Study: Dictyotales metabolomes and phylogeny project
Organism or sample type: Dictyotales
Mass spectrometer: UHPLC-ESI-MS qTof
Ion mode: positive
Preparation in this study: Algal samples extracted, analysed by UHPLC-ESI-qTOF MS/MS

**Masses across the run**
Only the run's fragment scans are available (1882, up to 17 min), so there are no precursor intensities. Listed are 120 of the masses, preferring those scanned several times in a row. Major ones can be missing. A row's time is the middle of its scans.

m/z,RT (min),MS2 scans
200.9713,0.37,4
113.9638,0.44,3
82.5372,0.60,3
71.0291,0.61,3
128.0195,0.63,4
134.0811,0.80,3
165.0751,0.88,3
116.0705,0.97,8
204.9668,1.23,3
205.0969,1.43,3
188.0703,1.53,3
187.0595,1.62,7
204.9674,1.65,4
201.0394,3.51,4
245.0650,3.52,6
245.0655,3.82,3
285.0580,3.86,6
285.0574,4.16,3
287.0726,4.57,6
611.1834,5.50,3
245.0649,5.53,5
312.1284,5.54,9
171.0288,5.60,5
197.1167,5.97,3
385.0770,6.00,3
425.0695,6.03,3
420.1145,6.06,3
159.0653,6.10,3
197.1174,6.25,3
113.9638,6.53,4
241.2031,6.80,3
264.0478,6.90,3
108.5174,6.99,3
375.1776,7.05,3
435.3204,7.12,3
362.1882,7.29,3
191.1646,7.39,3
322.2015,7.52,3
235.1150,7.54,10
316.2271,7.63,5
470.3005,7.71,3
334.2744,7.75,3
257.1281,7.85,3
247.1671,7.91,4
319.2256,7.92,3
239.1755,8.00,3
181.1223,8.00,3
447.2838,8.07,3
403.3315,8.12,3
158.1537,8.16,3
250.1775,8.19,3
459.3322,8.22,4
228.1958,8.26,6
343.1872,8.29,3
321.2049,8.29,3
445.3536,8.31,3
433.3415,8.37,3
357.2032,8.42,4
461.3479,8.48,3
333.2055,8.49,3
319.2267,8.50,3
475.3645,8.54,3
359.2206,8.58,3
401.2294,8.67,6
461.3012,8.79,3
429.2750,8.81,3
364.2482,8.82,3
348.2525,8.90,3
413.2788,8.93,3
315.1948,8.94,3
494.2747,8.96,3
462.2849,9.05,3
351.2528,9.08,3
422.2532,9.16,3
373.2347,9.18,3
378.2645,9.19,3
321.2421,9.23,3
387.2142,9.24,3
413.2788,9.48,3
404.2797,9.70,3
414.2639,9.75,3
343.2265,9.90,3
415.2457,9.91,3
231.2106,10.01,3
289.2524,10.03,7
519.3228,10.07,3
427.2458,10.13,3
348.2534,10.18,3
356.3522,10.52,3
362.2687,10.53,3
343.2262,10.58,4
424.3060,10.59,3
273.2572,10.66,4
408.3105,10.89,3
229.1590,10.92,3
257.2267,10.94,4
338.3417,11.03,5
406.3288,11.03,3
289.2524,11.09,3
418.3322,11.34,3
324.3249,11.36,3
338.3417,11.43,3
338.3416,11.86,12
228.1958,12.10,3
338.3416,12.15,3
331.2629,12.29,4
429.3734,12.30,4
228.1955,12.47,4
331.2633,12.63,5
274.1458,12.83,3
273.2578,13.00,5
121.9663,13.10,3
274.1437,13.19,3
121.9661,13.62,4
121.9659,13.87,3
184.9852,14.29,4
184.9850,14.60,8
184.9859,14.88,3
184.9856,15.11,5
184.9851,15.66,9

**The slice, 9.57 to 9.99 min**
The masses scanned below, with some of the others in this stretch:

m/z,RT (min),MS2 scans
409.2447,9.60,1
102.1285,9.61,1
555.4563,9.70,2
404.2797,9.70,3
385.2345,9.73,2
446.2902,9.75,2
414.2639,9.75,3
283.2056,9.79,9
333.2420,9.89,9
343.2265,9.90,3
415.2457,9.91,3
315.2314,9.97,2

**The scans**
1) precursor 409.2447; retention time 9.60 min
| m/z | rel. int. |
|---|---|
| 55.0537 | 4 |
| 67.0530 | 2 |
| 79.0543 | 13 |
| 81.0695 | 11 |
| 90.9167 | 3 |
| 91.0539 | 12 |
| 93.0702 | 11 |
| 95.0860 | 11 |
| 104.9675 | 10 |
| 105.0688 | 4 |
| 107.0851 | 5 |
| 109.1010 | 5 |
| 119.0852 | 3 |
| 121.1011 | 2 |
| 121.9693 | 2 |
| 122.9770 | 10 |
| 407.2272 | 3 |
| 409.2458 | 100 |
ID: Small ions: 95.0860 C7H11+, 93.0702 C7H9+, 91.0539 C7H7+, 81.0695 C6H9+, 79.0543 C6H7+. Commonly read as 91.0539 (benzyl or tropylium), though other structures fit. Ranked ion formulas (unconfirmed): C19H37O9+ 0.08.

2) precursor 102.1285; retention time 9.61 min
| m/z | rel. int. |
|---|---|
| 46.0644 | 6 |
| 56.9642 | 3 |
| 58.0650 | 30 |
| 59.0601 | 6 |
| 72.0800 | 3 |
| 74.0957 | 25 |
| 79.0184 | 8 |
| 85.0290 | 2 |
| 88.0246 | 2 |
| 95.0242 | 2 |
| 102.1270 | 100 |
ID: Small ions: 74.0957 C4H12N+, 72.0800 C4H10N+, 58.0650 C3H8N+, 46.0644 C2H8N+.

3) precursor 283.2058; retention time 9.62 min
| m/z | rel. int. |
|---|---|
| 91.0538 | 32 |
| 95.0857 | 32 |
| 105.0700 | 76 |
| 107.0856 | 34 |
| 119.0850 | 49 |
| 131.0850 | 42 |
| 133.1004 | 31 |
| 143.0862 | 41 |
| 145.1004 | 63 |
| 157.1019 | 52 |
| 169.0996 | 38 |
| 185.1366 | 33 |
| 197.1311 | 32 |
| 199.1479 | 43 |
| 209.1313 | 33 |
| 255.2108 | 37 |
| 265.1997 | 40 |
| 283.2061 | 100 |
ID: The ion is C20H27O+.

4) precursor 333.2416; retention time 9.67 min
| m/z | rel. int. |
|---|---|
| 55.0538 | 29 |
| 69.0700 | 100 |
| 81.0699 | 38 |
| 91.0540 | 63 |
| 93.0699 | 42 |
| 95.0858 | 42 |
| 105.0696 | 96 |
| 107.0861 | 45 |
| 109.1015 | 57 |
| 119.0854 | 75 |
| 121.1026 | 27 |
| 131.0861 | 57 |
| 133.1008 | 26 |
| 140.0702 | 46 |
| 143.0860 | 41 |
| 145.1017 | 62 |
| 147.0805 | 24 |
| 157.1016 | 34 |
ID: Assigned product ions: 119.0854 C9H11+, 105.0696 C8H9+, 91.0540 C7H7+, 69.0700 C5H9+. The ion is C21H33O3+.

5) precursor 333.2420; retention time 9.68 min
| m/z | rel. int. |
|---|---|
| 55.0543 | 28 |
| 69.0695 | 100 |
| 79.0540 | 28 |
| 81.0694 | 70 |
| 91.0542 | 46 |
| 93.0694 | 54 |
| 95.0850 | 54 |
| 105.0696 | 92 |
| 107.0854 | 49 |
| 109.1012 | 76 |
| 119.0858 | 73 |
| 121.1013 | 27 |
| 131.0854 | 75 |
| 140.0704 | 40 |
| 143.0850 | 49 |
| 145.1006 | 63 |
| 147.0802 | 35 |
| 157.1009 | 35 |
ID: Assigned product ions: 109.1012 C8H13+, 105.0696 C8H9+, 69.0695 C5H9+. The ion is C21H33O3+.

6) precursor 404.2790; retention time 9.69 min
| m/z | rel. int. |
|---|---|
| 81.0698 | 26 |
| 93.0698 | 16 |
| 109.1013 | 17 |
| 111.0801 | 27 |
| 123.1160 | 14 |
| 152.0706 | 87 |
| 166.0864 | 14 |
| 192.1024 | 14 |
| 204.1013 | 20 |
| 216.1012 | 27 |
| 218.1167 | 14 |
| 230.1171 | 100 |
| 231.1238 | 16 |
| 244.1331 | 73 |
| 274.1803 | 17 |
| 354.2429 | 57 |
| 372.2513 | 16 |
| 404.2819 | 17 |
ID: Peaks explained: 354.2429 C23H32NO2+, 244.1331 C15H18NO2+, 230.1171 C14H16NO2+, 152.0706 C8H10NO2+. Ion C24H38NO4+, likely [M+H]+ of C24H37NO4; structure open.

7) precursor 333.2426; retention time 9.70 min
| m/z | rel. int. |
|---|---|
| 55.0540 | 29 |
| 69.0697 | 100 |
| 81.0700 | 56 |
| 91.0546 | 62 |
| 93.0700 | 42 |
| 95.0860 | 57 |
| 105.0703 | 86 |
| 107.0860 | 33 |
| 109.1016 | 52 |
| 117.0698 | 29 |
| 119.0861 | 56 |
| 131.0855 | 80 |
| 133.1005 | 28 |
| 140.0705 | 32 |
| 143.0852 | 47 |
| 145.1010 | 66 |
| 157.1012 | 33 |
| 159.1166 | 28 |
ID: Assigned ions: 105.0703 C8H9+, 69.0697 C5H9+. The ion is C21H33O3+.

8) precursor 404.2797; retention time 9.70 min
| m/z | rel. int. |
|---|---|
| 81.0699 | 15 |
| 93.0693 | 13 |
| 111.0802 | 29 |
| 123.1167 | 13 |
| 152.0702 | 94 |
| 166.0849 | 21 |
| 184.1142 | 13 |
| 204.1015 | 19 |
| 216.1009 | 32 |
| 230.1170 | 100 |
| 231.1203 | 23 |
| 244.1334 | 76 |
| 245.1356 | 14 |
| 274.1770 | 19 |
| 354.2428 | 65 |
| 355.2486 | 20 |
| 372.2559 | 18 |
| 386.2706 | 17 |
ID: Assigned product ions: 354.2428 C23H32NO2+, 244.1334 C15H18NO2+, 230.1170 C14H16NO2+, 152.0702 C8H10NO2+. Ion C24H38NO4+, likely [M+H]+ of C24H37NO4; structure open.

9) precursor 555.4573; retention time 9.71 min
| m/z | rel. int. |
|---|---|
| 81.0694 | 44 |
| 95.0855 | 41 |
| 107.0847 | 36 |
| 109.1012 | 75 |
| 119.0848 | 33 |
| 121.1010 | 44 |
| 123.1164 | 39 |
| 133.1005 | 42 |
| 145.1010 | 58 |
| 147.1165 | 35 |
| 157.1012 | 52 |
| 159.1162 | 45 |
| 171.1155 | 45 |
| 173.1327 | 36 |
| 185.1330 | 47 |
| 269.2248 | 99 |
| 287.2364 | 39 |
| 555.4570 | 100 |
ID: Peaks explained: 269.2248 C20H29+, 109.1012 C8H13+. Ion formula probably C40H59O+.

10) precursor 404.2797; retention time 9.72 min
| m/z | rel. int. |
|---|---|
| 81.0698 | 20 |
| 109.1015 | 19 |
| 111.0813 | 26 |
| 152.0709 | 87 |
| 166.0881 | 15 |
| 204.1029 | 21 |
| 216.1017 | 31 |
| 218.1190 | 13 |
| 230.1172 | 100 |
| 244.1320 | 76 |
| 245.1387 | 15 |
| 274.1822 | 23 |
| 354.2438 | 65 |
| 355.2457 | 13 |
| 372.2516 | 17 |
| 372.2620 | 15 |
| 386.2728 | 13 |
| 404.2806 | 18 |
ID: Assigned product ions: 230.1172 C14H16NO2+, 152.0709 C8H10NO2+. Ion C24H38NO4+, likely [M+H]+ of C24H37NO4; structure open.

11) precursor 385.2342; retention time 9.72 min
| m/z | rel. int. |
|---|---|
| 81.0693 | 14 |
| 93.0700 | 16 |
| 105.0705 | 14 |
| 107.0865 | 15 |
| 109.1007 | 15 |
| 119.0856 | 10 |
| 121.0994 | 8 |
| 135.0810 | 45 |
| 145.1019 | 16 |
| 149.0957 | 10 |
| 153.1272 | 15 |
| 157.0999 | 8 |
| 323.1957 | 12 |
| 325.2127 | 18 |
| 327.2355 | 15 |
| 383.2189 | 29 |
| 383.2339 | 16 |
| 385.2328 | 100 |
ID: Precursor loses C2H4O2 to 325.2127. Peaks explained: 325.2127 C20H30NaO2+, 145.1019 C11H13+, 135.0810 C9H11O+, 93.0700 C7H9+. Ion C22H34NaO4+, likely [M+Na]+ of C22H34O4; structure open.

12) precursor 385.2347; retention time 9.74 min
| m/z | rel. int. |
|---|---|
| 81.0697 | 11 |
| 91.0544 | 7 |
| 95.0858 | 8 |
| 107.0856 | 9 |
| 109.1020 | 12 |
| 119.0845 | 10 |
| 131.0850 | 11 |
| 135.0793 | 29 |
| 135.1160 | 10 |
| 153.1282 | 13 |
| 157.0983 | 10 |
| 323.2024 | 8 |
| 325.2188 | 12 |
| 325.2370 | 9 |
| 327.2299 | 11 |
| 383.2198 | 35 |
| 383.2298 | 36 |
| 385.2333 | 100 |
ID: Assigned product ions: 153.1282 C10H17O+, 109.1020 C8H13+. Ion C22H34NaO4+, likely [M+Na]+ of C22H34O4; structure open.

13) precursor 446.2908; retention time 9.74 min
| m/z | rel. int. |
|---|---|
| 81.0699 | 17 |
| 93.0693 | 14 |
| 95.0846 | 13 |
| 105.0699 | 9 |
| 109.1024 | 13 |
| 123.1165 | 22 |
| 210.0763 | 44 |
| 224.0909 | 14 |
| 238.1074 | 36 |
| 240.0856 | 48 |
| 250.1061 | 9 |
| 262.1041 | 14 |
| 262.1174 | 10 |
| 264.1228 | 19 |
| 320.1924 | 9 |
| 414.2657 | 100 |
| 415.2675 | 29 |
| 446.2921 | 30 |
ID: Precursor loses CH4O to 414.2657. Peaks explained: 414.2657 C25H36NO4+, 240.0856 C11H14NO5+, 238.1074 C12H16NO4+, 210.0763 C10H12NO4+. Ion formula probably C26H40NO5+.

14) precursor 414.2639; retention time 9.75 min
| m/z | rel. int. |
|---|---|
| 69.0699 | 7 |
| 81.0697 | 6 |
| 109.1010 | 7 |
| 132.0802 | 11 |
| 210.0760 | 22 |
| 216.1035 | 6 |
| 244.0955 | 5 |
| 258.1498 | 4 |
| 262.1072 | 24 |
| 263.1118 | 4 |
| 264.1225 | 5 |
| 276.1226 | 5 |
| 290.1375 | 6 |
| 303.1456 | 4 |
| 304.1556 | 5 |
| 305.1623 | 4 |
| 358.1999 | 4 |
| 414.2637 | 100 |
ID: Small ions: 132.0802 C9H10N+, 109.1010 C8H13+, 81.0697 C6H9+, 69.0699 C5H9+. Ranked ion formulas (unconfirmed): C25H36NO4+ 0.81.

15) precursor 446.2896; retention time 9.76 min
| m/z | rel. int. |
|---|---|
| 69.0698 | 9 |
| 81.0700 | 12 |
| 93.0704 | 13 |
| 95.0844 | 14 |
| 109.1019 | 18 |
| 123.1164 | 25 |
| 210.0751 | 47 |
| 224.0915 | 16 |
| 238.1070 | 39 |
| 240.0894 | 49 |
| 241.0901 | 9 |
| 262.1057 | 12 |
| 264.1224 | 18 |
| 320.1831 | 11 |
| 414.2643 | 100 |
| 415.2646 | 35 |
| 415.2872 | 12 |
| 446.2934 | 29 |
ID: Precursor loses CH4O to 414.2643. Peaks explained: 414.2643 C25H36NO4+, 238.1070 C12H16NO4+, 210.0751 C10H12NO4+. Ion formula probably C26H40NO5+.

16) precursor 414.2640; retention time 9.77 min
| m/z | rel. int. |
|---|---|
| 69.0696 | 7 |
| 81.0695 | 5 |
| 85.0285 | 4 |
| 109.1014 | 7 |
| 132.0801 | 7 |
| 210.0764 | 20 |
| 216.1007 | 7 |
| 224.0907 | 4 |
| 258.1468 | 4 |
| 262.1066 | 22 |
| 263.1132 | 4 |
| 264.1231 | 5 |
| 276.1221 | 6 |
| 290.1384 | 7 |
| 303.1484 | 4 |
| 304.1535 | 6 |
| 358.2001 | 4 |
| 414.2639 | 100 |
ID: Ranked ion formulas (unconfirmed): C25H36NO4+ 0.77. Assuming C25H36NO4+: peaks explained: 290.1384 C16H20NO4+, 262.1066 C14H16NO4+, 210.0764 C10H12NO4+, 132.0801 C9H10N+.

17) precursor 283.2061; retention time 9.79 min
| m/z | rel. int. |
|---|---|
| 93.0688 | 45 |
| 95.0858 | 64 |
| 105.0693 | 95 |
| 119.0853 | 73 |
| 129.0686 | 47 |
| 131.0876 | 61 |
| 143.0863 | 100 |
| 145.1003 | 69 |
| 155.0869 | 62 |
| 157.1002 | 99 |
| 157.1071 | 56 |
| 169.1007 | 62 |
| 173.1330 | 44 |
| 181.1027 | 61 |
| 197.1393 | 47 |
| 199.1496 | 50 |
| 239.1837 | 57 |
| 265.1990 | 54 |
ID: Small ions: 145.1003 C11H13+, 143.0863 C11H11+, 119.0853 C9H11+, 105.0693 C8H9+, 95.0858 C7H11+.

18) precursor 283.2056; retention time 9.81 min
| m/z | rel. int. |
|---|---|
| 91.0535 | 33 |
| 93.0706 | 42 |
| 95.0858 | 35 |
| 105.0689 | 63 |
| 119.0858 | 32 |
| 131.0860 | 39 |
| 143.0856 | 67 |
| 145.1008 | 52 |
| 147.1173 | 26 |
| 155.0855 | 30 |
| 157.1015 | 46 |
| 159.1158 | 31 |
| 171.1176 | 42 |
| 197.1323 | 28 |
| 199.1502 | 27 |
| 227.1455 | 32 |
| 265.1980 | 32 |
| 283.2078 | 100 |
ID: Small ions: 171.1176 C13H15+, 157.1015 C12H13+, 145.1008 C11H13+, 143.0856 C11H11+, 93.0706 C7H9+.

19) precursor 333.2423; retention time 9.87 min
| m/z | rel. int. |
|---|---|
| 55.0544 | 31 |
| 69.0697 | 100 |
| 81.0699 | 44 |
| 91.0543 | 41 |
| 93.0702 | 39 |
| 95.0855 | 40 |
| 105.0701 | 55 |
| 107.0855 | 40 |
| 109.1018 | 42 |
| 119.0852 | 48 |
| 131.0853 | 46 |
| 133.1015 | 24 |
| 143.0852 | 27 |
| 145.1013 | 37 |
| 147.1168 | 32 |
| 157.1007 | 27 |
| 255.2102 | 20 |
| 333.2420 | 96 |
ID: The ion is C21H33O3+.

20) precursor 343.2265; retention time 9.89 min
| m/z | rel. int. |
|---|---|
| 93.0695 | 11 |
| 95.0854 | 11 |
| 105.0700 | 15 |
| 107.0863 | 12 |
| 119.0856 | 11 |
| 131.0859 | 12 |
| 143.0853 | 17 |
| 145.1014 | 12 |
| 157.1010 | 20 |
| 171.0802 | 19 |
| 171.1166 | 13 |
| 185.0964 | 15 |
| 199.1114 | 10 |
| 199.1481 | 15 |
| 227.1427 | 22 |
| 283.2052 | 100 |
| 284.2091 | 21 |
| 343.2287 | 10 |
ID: Fragments: 283.2052 C20H27O+, 227.1427 C16H19O+, 171.0802 C12H11O+, 157.1010 C12H13+, 143.0853 C11H11+, 105.0700 C8H9+. The ion is C22H31O3+.

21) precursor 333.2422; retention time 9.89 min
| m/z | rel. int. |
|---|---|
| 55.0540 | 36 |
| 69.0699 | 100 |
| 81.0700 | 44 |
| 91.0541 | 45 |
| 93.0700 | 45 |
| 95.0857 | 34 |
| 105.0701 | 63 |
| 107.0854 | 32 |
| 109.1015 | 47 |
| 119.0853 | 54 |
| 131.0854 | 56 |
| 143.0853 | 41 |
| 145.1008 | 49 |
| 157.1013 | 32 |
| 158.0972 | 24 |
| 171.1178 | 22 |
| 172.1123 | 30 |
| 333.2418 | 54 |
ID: Fragments: 131.0854 C10H11+, 105.0701 C8H9+, 69.0699 C5H9+. The ion is C21H33O3+.

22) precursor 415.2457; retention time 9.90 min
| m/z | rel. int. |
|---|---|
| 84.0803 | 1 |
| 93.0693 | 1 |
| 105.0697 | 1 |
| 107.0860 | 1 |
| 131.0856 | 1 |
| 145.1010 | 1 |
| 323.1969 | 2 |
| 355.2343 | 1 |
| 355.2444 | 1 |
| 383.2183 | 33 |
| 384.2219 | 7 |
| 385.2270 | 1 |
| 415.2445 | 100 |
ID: Fragment formulas: 383.2183 C22H32NaO4+, 323.1969 C20H28NaO2+. Ion C23H36NaO5+, likely [M+Na]+ of C23H36O5; structure open.

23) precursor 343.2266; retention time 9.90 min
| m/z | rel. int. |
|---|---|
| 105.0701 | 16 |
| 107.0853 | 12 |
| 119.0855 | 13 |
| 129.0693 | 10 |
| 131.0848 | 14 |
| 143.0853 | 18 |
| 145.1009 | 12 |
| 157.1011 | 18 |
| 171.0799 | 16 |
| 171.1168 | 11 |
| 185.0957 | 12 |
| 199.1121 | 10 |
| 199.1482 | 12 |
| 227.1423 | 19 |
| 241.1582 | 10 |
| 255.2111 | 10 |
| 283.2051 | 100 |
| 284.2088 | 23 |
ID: Peaks explained: 283.2051 C20H27O+, 227.1423 C16H19O+. The ion is C22H31O3+.

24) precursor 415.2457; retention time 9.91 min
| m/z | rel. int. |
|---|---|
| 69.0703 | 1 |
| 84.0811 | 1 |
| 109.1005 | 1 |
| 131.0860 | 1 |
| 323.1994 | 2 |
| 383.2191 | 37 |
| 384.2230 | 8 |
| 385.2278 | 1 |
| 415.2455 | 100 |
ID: Ion C23H36NaO5+, likely [M+Na]+ of C23H36O5; structure open.

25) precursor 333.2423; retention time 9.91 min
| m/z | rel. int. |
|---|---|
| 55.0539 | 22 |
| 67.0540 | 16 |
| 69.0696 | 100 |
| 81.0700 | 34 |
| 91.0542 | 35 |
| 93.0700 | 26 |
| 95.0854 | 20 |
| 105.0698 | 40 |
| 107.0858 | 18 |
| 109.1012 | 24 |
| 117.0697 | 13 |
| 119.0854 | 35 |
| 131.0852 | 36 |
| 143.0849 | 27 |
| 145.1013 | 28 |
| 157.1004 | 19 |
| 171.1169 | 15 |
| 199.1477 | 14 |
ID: Fragments: 131.0852 C10H11+, 105.0698 C8H9+, 69.0696 C5H9+. The ion is C21H33O3+.

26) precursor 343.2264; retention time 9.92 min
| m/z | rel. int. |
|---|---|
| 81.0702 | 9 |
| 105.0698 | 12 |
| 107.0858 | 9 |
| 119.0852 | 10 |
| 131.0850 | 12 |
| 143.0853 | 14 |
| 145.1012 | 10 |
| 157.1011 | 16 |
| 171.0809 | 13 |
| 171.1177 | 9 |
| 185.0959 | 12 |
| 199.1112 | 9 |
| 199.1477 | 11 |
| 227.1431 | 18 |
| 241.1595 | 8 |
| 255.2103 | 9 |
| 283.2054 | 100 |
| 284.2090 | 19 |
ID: Assigned product ions: 283.2054 C20H27O+, 227.1431 C16H19O+, 171.0809 C12H11O+, 157.1011 C12H13+, 143.0853 C11H11+, 105.0698 C8H9+. The ion is C22H31O3+.

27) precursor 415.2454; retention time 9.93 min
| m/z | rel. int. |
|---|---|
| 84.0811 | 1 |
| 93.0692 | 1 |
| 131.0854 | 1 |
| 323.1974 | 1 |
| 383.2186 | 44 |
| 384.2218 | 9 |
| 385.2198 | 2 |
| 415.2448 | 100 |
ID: Ion C23H36NaO5+, likely [M+Na]+ of C23H36O5; structure open.

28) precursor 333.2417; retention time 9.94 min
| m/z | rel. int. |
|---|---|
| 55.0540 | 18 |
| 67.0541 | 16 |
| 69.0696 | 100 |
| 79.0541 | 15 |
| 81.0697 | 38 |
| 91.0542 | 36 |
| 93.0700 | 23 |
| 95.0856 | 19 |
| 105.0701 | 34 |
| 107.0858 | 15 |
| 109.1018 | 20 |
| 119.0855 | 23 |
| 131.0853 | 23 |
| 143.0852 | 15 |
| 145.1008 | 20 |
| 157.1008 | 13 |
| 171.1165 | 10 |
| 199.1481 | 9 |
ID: Assigned ions: 81.0697 C6H9+, 69.0696 C5H9+. The ion is C21H33O3+.

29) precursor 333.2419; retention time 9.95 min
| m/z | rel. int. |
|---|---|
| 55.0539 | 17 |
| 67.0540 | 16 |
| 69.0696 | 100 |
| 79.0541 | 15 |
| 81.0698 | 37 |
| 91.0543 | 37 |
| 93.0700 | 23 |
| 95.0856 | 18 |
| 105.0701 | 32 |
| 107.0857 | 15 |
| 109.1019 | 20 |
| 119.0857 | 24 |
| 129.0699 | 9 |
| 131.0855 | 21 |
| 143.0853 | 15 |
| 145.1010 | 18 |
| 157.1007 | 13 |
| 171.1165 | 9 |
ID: Peaks explained: 91.0543 C7H7+, 69.0696 C5H9+. The ion is C21H33O3+.

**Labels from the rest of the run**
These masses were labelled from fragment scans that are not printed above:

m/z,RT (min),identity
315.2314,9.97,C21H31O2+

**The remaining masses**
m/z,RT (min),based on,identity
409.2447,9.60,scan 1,unassigned
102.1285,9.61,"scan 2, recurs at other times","unassigned (perhaps background, or a peak's tail)"
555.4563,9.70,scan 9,tentatively C40H59O+
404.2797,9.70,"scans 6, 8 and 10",probably C24H37NO4 [M+H]+
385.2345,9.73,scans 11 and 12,probably C22H34O4 [M+Na]+
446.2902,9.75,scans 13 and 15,tentatively C26H40NO5+
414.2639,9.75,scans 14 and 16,unassigned
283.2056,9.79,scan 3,C20H27O+
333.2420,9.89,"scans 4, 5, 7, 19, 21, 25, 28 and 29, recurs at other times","C21H33O3+ (perhaps background, or a peak's tail)"
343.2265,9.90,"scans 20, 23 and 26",C22H31O3+
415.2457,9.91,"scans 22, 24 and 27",probably C23H36O5 [M+Na]+